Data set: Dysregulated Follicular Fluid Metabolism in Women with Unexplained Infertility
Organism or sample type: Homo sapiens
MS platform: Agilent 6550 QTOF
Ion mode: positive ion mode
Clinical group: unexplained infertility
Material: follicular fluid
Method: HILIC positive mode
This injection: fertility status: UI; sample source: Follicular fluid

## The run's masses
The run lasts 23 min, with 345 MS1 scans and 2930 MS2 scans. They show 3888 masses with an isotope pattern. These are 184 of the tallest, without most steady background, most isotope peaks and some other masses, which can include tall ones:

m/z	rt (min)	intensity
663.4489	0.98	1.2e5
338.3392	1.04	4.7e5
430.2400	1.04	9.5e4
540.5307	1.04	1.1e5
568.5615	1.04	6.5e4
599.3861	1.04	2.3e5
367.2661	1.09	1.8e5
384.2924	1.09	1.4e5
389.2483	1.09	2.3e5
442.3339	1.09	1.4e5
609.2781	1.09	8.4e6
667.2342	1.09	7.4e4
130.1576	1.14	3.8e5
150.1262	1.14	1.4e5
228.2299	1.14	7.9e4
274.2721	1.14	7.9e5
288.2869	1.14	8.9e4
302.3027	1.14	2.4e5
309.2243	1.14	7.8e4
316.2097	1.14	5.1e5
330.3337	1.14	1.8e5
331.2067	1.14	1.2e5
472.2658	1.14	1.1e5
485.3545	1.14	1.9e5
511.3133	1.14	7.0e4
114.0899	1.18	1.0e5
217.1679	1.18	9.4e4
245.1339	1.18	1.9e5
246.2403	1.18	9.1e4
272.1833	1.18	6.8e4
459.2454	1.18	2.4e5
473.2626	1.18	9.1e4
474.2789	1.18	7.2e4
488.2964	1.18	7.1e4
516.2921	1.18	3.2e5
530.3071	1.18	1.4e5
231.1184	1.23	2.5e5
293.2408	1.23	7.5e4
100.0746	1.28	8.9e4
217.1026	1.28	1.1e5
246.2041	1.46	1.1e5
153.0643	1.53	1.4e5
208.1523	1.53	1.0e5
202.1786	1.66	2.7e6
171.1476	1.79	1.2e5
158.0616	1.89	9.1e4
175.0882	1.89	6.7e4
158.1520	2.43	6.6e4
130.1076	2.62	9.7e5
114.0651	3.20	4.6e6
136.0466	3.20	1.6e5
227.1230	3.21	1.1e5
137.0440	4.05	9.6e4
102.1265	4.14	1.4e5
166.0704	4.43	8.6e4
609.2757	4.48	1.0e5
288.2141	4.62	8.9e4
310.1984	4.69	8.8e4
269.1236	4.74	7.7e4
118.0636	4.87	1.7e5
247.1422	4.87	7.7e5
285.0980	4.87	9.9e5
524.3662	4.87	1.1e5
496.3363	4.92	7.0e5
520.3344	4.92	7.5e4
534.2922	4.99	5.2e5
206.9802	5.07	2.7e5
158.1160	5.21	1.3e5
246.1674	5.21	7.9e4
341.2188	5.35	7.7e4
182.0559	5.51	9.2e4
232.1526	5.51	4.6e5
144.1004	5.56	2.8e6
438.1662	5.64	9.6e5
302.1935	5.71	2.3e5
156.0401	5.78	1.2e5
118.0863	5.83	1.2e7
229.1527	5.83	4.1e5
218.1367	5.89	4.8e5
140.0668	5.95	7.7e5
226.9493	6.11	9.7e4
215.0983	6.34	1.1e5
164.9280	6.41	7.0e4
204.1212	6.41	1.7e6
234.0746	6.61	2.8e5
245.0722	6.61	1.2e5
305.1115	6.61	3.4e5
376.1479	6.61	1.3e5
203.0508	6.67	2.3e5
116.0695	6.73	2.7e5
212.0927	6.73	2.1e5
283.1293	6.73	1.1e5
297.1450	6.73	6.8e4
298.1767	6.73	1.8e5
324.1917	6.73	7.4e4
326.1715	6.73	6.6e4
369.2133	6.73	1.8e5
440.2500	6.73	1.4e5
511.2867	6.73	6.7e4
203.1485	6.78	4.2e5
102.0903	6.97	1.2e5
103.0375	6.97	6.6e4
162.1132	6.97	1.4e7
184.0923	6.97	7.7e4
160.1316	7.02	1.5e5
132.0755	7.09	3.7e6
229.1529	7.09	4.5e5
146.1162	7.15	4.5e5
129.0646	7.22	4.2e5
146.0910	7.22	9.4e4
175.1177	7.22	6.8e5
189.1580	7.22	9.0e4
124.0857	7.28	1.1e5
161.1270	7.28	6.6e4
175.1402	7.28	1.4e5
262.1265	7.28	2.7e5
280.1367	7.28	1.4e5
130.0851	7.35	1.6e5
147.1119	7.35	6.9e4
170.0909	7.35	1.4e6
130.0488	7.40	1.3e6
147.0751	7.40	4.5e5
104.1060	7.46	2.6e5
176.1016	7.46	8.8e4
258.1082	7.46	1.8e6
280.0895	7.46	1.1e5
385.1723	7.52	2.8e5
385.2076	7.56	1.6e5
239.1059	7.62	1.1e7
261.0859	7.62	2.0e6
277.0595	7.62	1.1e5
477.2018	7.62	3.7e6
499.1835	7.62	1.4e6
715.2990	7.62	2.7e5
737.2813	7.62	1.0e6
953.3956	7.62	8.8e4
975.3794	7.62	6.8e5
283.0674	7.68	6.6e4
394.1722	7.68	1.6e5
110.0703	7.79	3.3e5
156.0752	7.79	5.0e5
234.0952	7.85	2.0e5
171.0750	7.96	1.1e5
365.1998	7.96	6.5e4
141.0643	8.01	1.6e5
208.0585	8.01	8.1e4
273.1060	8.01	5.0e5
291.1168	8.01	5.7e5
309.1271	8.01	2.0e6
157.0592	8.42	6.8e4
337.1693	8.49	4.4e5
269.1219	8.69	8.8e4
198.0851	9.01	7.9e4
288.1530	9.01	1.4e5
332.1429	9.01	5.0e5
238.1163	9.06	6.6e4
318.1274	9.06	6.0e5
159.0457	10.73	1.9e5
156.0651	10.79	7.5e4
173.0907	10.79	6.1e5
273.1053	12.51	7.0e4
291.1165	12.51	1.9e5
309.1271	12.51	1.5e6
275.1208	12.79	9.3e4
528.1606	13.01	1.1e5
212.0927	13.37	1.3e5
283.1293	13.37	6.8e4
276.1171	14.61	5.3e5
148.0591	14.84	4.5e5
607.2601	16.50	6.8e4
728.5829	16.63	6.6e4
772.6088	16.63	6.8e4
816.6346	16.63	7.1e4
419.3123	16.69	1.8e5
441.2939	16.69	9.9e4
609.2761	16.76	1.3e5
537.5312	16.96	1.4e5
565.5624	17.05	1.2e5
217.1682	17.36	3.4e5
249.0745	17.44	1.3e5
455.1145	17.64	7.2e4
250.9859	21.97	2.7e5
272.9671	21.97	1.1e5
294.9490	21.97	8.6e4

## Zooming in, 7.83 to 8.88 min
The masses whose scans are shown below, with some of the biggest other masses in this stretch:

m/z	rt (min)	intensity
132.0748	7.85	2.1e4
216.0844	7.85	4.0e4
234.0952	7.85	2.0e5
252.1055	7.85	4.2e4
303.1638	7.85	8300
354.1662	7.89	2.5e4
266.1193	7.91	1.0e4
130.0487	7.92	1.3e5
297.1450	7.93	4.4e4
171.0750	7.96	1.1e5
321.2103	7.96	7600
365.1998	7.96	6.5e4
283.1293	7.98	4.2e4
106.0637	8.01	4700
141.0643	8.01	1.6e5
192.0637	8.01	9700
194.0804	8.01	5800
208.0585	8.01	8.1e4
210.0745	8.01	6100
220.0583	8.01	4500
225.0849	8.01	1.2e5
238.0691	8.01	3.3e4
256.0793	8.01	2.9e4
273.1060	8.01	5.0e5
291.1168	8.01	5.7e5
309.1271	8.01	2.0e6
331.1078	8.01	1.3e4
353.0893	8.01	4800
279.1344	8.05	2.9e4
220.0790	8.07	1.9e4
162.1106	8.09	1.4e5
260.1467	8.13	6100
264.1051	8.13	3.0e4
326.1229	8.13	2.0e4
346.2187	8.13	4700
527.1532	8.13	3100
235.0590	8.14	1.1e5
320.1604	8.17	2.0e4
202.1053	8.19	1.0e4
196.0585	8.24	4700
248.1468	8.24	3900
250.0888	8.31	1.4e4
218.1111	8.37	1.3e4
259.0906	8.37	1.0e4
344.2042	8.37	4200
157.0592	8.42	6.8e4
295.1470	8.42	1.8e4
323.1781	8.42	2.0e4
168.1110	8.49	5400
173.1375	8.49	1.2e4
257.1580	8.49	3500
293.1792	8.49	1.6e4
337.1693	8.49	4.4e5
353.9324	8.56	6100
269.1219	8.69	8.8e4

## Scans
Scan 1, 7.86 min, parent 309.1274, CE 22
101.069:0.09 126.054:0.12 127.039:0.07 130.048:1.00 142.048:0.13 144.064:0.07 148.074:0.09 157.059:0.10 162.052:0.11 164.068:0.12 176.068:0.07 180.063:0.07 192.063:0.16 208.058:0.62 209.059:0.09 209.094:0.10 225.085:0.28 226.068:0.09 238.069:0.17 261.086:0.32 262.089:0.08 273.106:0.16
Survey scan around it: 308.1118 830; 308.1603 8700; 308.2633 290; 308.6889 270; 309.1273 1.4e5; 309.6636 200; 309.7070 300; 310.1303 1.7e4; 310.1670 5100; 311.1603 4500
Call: Tentatively NC(=O)CCC(NCC(=O)C(O)C(O)C(O)CO)C(=O)O or a related isomer (C11H20N2O8, [M+H]+).
Ranked candidates for C11H20N2O8 [M+H]+: NC(=O)CCC(NCC(=O)C(O)C(O)C(O)CO)C(=O)O: 0.41; other: 0.59
Peak formulas, by exact mass: 101.069 C4H9N2O+; 126.054 C6H8NO2+; 130.048 C5H8NO3+; 142.048 C6H8NO3+; 144.064 C6H10NO3+; 148.074 C9H10NO+; 157.059 C6H9N2O3+; 176.068 C10H10NO2+; 180.063 C9H10NO3+; 192.063 C10H10NO3+; 208.058 C10H10NO4+; 225.085 C10H13N2O4+; 226.068 C10H12NO5+; 238.069 C11H12NO5+; 273.106 C11H17N2O6+ loss of 2 H2O

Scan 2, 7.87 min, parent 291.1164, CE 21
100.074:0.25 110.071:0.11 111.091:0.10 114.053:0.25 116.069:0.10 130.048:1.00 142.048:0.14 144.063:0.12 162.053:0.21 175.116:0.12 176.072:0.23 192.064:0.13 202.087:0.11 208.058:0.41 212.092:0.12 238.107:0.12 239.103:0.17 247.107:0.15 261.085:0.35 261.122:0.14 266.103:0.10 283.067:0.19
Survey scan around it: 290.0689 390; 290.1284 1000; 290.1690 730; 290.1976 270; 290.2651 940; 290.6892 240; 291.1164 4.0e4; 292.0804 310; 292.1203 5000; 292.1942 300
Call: Ion formula C11H19N2O7+; adduct and structure open. Another ion of the same compound would help confirm this.

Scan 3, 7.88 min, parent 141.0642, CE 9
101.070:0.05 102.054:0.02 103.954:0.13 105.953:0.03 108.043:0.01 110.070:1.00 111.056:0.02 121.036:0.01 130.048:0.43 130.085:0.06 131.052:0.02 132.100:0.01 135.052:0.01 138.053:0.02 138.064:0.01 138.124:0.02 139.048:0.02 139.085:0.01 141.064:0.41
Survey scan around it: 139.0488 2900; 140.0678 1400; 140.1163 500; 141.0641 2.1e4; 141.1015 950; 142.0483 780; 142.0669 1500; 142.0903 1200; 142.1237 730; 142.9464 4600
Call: Fragments with one fitting formula: 101.070 C4H9N2O+.

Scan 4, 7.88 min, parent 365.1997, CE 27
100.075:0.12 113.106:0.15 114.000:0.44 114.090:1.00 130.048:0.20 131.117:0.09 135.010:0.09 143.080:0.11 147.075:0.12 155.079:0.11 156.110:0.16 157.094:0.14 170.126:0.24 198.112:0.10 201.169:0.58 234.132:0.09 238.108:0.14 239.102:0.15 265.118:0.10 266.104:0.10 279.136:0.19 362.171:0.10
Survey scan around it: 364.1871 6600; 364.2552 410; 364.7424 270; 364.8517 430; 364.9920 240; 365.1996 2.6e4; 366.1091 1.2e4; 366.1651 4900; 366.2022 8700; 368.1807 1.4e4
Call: Fragments with one fitting formula: 147.075 C5H11N2O3+, 143.080 C6H11N2O2+, 131.117 C6H15N2O+, 113.106 C6H13N2+.

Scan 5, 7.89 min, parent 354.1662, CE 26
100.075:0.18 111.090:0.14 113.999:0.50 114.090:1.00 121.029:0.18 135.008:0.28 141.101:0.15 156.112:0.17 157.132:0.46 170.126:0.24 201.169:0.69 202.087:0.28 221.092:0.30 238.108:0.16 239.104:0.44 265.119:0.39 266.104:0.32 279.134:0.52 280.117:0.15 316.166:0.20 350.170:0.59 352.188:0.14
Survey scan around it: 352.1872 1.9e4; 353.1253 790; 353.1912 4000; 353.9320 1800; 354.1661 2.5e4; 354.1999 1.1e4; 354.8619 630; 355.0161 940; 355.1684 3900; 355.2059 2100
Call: Neutral losses: C2H5NO2 to 279.134.

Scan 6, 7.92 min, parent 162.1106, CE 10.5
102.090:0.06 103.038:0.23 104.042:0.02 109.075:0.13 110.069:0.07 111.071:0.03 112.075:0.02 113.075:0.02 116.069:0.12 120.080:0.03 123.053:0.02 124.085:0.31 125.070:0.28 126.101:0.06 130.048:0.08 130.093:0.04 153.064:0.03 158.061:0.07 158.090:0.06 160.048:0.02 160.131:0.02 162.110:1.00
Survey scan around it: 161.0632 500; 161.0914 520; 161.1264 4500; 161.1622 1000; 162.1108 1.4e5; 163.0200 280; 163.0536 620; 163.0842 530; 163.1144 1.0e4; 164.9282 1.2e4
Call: Ion formula probably C7H16NO3+. The call may need more than this one scan.

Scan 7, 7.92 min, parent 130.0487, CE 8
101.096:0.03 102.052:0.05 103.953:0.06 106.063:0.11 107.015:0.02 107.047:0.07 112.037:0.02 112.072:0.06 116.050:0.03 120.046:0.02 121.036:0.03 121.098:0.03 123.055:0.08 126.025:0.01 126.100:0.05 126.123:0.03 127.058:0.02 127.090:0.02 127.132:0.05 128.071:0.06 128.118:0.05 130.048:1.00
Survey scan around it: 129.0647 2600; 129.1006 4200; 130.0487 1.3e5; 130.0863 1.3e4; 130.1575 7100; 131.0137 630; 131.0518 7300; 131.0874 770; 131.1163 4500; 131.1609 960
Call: Ion formula probably C5H8NO3+.

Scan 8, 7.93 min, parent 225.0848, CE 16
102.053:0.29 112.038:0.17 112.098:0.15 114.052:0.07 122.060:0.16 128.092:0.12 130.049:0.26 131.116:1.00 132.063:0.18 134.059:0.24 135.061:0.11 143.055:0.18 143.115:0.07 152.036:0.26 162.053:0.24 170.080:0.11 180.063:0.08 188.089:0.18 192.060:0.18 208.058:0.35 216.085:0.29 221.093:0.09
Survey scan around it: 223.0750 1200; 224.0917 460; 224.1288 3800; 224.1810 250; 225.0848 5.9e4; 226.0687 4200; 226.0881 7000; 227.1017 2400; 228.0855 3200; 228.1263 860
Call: Comes out with scan 1, whose fragments include this mass, so it may be a piece broken off in the ion source. Going by this scan only: Ion formula probably C10H13N2O4+. This scan alone may not settle the call. Much of the strong signal is not assigned to this ion.

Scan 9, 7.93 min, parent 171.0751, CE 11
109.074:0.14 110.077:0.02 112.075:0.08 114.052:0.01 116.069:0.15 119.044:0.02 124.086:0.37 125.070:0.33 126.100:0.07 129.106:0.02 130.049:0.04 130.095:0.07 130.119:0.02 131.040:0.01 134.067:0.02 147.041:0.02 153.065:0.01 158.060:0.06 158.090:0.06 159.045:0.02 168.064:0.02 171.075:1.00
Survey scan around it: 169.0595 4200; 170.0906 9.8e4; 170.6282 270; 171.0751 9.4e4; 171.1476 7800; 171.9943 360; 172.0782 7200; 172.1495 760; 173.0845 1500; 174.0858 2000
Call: Ion formula C7H11N2O3+; adduct and structure open.

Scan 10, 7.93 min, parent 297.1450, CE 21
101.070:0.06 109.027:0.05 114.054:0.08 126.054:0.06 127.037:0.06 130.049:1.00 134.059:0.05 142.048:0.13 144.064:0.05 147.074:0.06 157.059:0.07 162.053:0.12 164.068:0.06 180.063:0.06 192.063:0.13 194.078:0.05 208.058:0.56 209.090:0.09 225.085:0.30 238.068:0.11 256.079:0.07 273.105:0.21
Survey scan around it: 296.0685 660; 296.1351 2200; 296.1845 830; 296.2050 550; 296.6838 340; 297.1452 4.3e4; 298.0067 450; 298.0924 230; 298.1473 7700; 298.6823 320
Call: Fragments with one fitting formula: 147.074 C5H11N2O3+, 130.049 C5H8NO3+, 114.054 C5H8NO2+, 101.070 C4H9N2O+.

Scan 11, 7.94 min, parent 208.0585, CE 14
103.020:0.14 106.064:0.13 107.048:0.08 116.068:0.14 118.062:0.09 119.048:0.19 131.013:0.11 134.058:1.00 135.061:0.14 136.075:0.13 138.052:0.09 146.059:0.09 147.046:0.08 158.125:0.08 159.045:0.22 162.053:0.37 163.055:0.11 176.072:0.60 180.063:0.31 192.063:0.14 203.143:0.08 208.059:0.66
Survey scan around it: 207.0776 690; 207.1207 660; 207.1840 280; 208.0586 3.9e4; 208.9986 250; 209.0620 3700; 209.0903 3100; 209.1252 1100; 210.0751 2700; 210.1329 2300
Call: Elutes with scan 1, which has this ion among its fragments, so it may be a piece broken off in the ion source. From this scan alone: Ion formula probably C10H10NO4+. The call may need more than this one scan.
Peak formulas, by exact mass: 106.064 C7H8N+; 107.048 C7H7O+; 119.048 C8H7O+ loss of C2H3NO3; 134.058 C8H8NO+ loss of C2H2O3; 136.075 C8H10NO+ loss of C2O3; 146.059 C9H8NO+ loss of CH2O3; 162.053 C9H8NO2+ loss of CH2O2; 180.063 C9H10NO3+ loss of CO; 208.059 C10H10NO4+ precursor

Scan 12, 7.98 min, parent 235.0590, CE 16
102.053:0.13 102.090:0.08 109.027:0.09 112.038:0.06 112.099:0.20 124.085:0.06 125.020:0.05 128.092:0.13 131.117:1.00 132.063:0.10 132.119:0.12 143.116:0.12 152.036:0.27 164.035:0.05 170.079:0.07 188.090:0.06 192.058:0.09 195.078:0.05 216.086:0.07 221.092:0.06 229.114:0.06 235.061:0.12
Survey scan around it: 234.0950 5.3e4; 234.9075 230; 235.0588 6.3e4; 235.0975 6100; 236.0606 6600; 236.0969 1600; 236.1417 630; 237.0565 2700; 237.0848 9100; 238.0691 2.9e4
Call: Fragments with one fitting formula: 112.038 C5H6NO2+, 102.053 C4H8NO2+.

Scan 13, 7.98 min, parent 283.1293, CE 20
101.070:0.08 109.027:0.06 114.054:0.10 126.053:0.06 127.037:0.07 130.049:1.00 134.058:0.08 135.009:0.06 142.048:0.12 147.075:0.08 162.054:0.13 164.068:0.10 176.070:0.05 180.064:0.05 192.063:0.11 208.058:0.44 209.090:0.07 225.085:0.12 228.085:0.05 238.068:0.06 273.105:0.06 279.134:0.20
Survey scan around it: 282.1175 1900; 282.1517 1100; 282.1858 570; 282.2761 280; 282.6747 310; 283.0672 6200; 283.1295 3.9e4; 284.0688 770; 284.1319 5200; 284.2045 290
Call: Likely formula C10H22N2O5S ([M+H]+, ion C10H23N2O5S+). This scan alone may not settle the call.
Peak formulas, by exact mass: 101.070 C4H9N2O+; 109.027 C6H5O2+; 114.054 C5H8NO2+; 126.053 C6H8NO2+; 127.037 C6H7O3+; 130.049 C5H8NO3+; 134.058 C8H8NO+; 142.048 C6H8NO3+; 147.075 C5H11N2O3+; 164.068 C9H10NO2+

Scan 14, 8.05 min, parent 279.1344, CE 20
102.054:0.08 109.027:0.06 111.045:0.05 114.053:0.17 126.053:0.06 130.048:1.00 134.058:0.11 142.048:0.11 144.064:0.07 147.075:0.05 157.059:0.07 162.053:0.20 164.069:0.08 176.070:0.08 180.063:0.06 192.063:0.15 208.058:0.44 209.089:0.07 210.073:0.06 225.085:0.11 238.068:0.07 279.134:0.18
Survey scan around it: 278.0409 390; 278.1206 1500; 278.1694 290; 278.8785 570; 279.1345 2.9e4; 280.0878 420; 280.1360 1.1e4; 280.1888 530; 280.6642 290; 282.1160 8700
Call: Fragments with one fitting formula: 147.075 C5H11N2O3+, 144.064 C6H10NO3+, 130.048 C5H8NO3+, 102.054 C4H8NO2+.

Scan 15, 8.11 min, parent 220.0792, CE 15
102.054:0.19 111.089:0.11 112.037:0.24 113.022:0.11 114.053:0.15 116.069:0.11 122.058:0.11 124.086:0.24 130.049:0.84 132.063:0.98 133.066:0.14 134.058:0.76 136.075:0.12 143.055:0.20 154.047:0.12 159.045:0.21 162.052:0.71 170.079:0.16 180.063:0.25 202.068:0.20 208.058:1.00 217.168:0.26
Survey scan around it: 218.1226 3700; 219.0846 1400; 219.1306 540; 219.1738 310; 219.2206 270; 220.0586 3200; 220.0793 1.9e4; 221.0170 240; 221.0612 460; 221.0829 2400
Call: Neutral losses: H2O to 202.068. Fragments with one fitting formula: 130.049 C5H8NO3+, 116.069 C5H10NO2+, 114.053 C5H8NO2+, 113.022 C5H5O3+, 112.037 C5H6NO2+, 102.054 C4H8NO2+.

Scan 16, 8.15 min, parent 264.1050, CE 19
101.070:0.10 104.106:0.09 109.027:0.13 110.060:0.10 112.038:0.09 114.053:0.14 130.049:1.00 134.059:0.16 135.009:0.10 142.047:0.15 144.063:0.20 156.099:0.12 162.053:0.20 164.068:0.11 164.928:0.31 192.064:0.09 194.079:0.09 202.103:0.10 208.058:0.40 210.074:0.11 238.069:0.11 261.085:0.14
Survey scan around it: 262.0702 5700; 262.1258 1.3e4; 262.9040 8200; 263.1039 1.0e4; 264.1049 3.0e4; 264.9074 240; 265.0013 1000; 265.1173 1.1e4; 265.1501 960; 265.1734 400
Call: Neutral losses: 3 H2O to 210.074. Fragments with one fitting formula: 130.049 C5H8NO3+, 114.053 C5H8NO2+, 112.038 C5H6NO2+, 110.060 C6H8NO+, 104.106 C5H14NO+, 101.070 C4H9N2O+.

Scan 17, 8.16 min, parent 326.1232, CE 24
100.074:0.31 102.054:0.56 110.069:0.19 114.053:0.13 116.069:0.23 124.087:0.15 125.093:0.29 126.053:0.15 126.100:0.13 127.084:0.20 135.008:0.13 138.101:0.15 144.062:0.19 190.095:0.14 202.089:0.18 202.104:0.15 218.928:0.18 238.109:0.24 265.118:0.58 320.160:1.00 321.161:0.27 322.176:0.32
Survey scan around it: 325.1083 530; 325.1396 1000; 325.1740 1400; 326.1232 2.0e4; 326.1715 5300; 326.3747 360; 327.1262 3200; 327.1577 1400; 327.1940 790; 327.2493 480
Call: Fragments with one fitting formula: 138.101 C7H12N3+, 116.069 C5H10NO2+, 102.054 C4H8NO2+.

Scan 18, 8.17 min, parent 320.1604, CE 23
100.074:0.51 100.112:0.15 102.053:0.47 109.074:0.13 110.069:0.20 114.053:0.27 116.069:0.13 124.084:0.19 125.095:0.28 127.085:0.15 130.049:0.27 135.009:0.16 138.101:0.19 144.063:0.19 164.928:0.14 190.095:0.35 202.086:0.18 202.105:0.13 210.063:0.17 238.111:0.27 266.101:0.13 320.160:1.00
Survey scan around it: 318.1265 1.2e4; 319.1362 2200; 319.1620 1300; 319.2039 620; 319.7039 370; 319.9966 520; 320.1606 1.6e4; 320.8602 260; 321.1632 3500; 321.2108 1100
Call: Fragments with one fitting formula: 138.101 C7H12N3+, 130.049 C5H8NO3+, 116.069 C5H10NO2+, 102.053 C4H8NO2+, 100.112 C6H14N+.

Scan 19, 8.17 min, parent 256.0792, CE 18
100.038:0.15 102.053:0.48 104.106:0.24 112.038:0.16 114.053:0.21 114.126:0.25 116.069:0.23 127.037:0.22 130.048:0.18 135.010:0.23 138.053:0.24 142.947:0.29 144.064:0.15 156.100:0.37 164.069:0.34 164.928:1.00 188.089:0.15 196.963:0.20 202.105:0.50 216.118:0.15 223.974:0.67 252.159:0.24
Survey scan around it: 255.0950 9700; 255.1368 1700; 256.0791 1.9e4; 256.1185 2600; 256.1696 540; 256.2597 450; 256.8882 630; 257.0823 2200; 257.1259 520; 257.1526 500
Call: Neutral losses: C5H7NO3 to 127.037. Fragments with one fitting formula: 144.064 C6H10NO3+, 116.069 C5H10NO2+, 114.053 C5H8NO2+, 112.038 C5H6NO2+, 104.106 C5H14NO+, 102.053 C4H8NO2+, 100.038 C4H6NO2+. Possible markers: 104.106 (choline).

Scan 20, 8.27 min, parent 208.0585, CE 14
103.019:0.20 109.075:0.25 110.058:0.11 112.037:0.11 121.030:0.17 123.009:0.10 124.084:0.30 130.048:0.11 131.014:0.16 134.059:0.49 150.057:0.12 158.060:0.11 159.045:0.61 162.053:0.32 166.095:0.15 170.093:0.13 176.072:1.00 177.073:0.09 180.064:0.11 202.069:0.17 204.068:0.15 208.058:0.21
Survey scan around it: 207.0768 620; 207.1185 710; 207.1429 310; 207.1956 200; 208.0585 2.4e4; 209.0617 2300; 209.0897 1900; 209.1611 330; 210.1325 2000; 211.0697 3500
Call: This mass peaks at the same time as that of scan 1, whose fragments include this mass, so it may be a piece formed before the scan. Without that clue: Ion formula probably C10H10NO4+.

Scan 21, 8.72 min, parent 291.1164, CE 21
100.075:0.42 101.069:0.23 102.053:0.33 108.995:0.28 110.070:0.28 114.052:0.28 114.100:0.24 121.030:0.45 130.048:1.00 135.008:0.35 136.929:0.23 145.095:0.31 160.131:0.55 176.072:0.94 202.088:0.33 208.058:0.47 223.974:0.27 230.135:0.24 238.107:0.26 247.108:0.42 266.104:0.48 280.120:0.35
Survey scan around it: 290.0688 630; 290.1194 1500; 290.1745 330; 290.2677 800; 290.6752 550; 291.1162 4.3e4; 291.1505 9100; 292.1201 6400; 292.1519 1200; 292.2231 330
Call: Ion formula probably C11H19N2O7+. Another ion of the same compound would help confirm this.

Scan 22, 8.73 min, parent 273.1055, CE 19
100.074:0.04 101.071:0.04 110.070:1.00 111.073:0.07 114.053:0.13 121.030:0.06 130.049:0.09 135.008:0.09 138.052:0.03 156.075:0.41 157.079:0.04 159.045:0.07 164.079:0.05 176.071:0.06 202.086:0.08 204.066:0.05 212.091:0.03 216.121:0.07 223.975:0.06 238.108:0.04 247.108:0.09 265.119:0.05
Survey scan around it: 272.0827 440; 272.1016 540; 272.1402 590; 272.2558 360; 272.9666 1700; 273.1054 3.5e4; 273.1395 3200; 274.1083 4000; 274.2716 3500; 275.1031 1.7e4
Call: This mass peaks at the same time as that of scan 1, and together they fit one molecule, C11H20N2O8, as [M+H]+ there and [M+H-2H2O]+ here. From this scan alone: Fragments with one fitting formula: 156.075 C6H10N3O2+, 130.049 C5H8NO3+, 114.053 C5H8NO2+, 110.070 C5H8N3+. Possible markers: 110.070 (histidine immonium).

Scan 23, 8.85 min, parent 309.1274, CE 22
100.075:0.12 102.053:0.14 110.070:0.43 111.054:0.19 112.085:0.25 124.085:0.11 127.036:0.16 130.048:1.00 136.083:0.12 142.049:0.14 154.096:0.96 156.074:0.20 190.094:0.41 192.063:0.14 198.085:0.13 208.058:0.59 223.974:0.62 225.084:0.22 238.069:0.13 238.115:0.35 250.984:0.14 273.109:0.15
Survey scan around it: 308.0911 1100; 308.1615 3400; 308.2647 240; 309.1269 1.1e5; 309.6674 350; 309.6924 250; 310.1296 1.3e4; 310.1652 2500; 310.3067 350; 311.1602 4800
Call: Likely formula C11H20N2O8 ([M+H]+, ion C11H21N2O8+). This scan alone may not settle the call.
Ranked candidates for C11H20N2O8 [M+H]+: NC(=O)CCC(NCC(=O)C(O)C(O)C(O)CO)C(=O)O: 0.33; other: 0.67
Peak formulas, by exact mass: 100.075 C5H10NO+; 102.053 C4H8NO2+; 111.054 C5H7N2O+; 130.048 C5H8NO3+; 142.049 C6H8NO3+; 208.058 C10H10NO4+; 225.084 C10H13N2O4+; 238.069 C11H12NO5+

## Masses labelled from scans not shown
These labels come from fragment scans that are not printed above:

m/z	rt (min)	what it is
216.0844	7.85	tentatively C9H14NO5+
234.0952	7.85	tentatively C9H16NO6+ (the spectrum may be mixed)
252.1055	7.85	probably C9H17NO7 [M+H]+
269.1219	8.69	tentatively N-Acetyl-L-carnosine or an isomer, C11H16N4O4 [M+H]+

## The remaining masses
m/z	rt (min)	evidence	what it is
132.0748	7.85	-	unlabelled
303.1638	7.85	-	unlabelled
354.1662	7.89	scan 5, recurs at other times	unlabelled (perhaps background, or a peak's tail)
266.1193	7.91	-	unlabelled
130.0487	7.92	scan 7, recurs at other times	tentatively C5H8NO3+ (perhaps background, or a peak's tail)
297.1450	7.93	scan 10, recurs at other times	unlabelled (perhaps background, or a peak's tail)
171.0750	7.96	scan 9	probably C7H11N2O3+
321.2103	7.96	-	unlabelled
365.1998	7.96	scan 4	unlabelled
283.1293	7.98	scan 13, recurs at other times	probably C10H22N2O5S [M+H]+ (perhaps background, or a peak's tail)
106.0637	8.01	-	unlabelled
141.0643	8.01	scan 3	unlabelled
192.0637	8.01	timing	probably an in-source fragment of the molecule that gives 309.1271 (tentatively NC(=O)CCC(NCC(=O)C(O)C(O)C(O)CO)C(=O)O or an isomer)
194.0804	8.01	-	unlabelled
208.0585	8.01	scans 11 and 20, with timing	C10H10NO4+, probably an in-source fragment of the molecule that gives 309.1271 (tentatively NC(=O)CCC(NCC(=O)C(O)C(O)C(O)CO)C(=O)O or an isomer)
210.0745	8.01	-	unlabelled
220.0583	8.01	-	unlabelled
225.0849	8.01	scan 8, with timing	C10H13N2O4+, probably an in-source fragment of the molecule that gives 309.1271 (tentatively NC(=O)CCC(NCC(=O)C(O)C(O)C(O)CO)C(=O)O or an isomer)
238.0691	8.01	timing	probably an in-source fragment of the molecule that gives 309.1271 (tentatively NC(=O)CCC(NCC(=O)C(O)C(O)C(O)CO)C(=O)O or an isomer)
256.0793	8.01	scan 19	unlabelled
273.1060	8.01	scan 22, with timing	probably [M+H-2H2O]+ of the molecule that gives 309.1271 (tentatively NC(=O)CCC(NCC(=O)C(O)C(O)C(O)CO)C(=O)O or an isomer)
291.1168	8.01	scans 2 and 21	probably C11H19N2O7+
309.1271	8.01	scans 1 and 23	tentatively NC(=O)CCC(NCC(=O)C(O)C(O)C(O)CO)C(=O)O or an isomer, C11H20N2O8 [M+H]+
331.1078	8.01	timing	probably [M+Na]+ of the molecule that gives 309.1271 (tentatively NC(=O)CCC(NCC(=O)C(O)C(O)C(O)CO)C(=O)O or an isomer)
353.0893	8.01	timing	probably [M+2Na-H]+ of the molecule that gives 309.1271 (tentatively NC(=O)CCC(NCC(=O)C(O)C(O)C(O)CO)C(=O)O or an isomer)
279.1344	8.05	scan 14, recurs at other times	unlabelled (perhaps background, or a peak's tail)
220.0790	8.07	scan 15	unlabelled
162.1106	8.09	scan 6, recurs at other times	tentatively C7H16NO3+ (perhaps background, or a peak's tail)
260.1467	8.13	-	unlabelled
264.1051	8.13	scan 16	unlabelled
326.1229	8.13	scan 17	unlabelled
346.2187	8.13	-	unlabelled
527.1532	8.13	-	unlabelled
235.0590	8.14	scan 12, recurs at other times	unlabelled (perhaps background, or a peak's tail)
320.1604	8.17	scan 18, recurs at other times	unlabelled (perhaps background, or a peak's tail)
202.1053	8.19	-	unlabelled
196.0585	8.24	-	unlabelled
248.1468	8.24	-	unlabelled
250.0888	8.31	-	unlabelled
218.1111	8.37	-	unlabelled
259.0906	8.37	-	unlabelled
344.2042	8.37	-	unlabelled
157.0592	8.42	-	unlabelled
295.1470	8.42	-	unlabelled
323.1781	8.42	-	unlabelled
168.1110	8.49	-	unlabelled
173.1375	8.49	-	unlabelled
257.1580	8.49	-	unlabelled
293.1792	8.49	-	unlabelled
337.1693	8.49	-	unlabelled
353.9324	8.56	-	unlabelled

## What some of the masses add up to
- At 8.01 min, 8 masses probably come from one molecule, tentatively NC(=O)CCC(NCC(=O)C(O)C(O)C(O)CO)C(=O)O or an isomer (C11H20N2O8): 309.1271 [M+H]+, 331.1078 [M+Na]+, 273.1060 [M+H-2H2O]+, 353.0893 [M+2Na-H]+, 192.0637 fragment, 208.0585 fragment, 225.0849 fragment and 238.0691 fragment.